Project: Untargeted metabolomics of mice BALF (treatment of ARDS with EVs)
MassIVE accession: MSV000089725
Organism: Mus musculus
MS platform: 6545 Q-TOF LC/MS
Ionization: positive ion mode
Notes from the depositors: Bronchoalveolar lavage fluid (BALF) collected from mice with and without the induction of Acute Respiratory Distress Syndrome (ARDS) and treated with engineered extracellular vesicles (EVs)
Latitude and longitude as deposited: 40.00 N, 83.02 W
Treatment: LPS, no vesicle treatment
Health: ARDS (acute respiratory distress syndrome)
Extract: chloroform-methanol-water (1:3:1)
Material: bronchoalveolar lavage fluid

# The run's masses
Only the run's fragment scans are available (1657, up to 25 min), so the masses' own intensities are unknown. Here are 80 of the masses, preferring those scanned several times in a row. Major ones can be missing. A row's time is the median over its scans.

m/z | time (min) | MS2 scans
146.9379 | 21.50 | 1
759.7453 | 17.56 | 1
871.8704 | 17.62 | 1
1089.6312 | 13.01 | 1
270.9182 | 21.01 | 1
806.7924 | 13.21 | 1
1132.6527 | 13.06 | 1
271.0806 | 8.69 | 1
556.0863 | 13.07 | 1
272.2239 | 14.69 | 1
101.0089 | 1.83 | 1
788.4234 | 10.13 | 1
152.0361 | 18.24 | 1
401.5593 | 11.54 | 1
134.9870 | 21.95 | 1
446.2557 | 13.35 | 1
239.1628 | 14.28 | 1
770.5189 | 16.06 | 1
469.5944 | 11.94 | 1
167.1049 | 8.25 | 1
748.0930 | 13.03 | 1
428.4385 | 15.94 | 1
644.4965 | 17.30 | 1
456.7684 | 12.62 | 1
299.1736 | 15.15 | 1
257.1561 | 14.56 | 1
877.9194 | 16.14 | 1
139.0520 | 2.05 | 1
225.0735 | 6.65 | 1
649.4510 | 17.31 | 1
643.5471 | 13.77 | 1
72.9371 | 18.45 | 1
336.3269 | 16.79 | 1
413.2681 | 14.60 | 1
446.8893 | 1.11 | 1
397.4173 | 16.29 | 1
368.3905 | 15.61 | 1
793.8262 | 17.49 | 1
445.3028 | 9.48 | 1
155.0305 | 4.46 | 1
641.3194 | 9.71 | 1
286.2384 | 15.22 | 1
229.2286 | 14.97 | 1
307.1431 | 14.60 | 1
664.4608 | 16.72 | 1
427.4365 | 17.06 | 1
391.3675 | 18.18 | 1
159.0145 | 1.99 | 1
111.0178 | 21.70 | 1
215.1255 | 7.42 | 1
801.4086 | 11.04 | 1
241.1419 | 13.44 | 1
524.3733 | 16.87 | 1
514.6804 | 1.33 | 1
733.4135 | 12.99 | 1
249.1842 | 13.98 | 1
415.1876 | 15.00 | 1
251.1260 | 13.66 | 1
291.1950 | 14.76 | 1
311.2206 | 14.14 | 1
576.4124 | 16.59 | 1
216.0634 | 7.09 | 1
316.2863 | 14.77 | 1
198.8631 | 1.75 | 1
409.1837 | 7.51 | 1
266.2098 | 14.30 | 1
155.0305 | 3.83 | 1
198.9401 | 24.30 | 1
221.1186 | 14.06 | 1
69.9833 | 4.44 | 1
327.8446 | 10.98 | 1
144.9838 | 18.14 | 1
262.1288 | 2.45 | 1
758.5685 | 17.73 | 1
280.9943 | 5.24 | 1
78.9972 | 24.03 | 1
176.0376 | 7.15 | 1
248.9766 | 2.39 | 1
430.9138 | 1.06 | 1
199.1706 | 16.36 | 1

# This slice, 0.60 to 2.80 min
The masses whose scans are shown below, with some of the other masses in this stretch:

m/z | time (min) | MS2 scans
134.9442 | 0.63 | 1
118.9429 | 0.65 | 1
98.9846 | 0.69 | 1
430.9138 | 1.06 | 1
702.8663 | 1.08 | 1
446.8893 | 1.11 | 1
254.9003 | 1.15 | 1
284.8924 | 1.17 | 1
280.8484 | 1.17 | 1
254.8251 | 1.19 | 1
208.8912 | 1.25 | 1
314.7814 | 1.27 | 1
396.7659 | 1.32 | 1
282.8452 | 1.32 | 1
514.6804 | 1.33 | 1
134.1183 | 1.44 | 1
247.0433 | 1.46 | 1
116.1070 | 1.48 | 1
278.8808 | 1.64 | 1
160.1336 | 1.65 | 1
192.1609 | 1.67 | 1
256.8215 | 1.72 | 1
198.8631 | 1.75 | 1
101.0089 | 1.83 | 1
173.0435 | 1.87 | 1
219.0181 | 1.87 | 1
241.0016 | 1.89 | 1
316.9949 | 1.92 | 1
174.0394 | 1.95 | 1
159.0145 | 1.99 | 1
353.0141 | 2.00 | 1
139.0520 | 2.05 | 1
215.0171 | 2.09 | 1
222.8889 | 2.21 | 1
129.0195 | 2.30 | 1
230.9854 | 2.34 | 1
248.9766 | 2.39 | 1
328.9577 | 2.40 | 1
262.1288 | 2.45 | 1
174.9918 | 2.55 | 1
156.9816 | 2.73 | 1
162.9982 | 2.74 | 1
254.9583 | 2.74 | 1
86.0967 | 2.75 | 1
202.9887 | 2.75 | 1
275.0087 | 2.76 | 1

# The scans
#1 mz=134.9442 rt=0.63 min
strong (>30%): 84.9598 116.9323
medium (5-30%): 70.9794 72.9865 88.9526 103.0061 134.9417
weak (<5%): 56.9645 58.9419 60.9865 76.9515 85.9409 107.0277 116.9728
Likely inorganic or metal-containing ion.

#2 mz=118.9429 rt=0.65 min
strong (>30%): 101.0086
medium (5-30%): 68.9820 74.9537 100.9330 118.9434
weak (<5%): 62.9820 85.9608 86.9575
Likely inorganic or metal-containing ion.

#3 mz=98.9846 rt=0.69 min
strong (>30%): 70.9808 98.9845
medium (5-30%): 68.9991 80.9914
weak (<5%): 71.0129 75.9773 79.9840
Likely inorganic or metal-containing ion. This scan alone may not settle the call.

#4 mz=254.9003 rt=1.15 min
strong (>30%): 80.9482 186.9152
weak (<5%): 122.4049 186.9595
Likely inorganic or metal-containing ion. This scan alone may not settle the call.

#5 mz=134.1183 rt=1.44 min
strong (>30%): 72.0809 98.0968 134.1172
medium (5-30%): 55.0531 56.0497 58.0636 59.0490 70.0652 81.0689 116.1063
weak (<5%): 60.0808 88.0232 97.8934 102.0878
Ion formula C6H16NO2+; adduct and structure open.
Peak assignments:
  m/z 134.1172 C6H16NO2+ (precursor)
  m/z 116.1063 C6H14NO+
  m/z 98.0968 C6H12N+
  m/z 81.0689 C6H9+
  m/z 72.0809 C4H10N+
  m/z 70.0652 C4H8N+
  m/z 60.0808 C3H10N+
  m/z 59.0490 C3H7O+
  m/z 56.0497 C3H6N+
  m/z 55.0531 C4H7+

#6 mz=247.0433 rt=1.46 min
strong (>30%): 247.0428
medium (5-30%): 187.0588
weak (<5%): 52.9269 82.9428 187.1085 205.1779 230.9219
Tentative formulas, best first: C13H11O3S+ 0.25.

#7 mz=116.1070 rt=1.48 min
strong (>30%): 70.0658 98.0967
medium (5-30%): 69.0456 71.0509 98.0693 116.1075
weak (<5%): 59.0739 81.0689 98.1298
Ion formula C6H14NO+; adduct and structure open.
Peak assignments:
  m/z 116.1075 C6H14NO+ (precursor)
  m/z 98.0967 C6H12N+
  m/z 70.0658 C4H8N+

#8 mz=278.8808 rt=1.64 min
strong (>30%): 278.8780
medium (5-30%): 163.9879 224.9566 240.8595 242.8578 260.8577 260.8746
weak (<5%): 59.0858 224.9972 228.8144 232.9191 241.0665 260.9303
Precursor loses 2 H2O to 242.8578.

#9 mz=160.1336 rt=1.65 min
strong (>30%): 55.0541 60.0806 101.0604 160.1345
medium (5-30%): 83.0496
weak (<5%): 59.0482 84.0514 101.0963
Ion formula C8H18NO2+; adduct and structure open.
Peak assignments:
  m/z 160.1345 C8H18NO2+ (precursor)
  m/z 101.0604 C5H9O2+
  m/z 83.0496 C5H7O+
  m/z 60.0806 C3H10N+
  m/z 55.0541 C4H7+

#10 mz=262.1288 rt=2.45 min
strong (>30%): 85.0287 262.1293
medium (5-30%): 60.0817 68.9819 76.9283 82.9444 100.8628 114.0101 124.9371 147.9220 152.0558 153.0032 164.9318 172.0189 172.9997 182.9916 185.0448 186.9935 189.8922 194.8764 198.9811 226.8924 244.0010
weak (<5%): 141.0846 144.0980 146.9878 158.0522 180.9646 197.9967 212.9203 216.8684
acylcarnitine; CAR 4:1;O2; C11H19NO6; [M+H]+.
Peak assignments:
  m/z 262.1293 C11H20NO6+ (precursor)
  m/z 185.0448 C8H9O5+
  m/z 152.0558 C4H10NO5+
  m/z 85.0287 C4H5O2+
  m/z 60.0817 C3H10N+

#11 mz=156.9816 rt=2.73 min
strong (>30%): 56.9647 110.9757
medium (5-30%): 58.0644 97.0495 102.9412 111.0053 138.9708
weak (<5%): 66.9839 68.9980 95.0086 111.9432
Likely inorganic or metal-containing ion.

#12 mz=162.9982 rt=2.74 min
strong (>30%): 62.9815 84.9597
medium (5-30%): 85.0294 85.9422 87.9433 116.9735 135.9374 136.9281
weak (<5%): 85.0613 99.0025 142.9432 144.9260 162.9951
Likely inorganic or metal-containing ion. This scan alone may not settle the call.

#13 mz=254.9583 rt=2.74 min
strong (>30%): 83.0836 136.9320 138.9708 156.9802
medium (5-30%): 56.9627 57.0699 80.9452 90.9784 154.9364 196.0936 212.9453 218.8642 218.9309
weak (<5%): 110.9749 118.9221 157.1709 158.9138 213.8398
Likely inorganic or metal-containing ion.

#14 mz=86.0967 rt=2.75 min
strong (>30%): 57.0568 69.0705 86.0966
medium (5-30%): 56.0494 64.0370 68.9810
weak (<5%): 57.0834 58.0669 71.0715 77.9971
C5H12N+; most likely C5H11N as [M+H]+. No structure assigned.
Peak assignments:
  m/z 86.0966 C5H12N+ (precursor)
  m/z 69.0705 C5H9+
  m/z 56.0494 C3H6N+

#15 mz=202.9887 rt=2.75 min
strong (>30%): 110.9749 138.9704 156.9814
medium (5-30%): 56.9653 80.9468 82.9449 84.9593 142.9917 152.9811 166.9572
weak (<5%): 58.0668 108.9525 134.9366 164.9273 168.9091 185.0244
Likely inorganic or metal-containing ion.

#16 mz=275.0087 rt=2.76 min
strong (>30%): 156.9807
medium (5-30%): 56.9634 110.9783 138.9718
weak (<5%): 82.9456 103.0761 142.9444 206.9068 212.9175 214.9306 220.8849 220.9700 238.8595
Likely inorganic or metal-containing ion.

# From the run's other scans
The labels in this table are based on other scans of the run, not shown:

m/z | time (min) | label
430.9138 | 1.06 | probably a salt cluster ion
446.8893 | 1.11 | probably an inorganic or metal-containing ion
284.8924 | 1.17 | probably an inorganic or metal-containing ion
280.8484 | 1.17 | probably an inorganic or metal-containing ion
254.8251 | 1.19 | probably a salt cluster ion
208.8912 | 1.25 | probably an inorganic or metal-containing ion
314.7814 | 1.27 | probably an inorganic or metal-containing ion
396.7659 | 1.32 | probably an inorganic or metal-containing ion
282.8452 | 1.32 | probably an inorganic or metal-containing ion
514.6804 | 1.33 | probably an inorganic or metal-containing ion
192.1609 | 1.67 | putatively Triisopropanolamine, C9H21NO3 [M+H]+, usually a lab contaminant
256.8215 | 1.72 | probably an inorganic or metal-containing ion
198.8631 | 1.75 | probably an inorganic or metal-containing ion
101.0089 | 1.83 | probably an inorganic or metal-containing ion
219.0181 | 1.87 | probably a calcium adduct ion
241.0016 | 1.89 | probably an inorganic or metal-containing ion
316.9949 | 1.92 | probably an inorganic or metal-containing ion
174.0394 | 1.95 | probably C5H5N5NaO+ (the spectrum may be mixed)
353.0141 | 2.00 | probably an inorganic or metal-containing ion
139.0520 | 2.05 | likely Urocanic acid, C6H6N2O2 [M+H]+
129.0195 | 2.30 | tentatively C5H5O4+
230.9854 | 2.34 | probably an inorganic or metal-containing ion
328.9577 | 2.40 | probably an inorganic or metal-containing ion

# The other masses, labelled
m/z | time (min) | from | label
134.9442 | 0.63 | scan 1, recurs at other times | probably an inorganic or metal-containing ion (perhaps background, or a peak's tail)
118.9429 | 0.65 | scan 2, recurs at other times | probably an inorganic or metal-containing ion (perhaps background, or a peak's tail)
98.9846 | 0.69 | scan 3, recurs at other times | probably an inorganic or metal-containing ion (perhaps background, or a peak's tail)
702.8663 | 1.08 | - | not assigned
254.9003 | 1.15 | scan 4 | probably an inorganic or metal-containing ion
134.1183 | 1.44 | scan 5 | C6H16NO2+
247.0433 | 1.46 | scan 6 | not assigned
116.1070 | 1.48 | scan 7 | C6H14NO+
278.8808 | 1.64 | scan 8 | not assigned
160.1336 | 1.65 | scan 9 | C8H18NO2+
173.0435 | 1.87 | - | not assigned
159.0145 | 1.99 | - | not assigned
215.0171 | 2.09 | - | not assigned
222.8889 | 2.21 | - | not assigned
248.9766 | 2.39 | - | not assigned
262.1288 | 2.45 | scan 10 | CAR 4:1;O2, C11H19NO6 [M+H]+
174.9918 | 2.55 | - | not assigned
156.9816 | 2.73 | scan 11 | probably an inorganic or metal-containing ion
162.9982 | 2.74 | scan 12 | probably an inorganic or metal-containing ion
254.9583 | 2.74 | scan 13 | probably an inorganic or metal-containing ion
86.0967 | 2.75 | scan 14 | probably C5H11N [M+H]+
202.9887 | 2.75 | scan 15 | probably an inorganic or metal-containing ion
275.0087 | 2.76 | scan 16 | probably an inorganic or metal-containing ion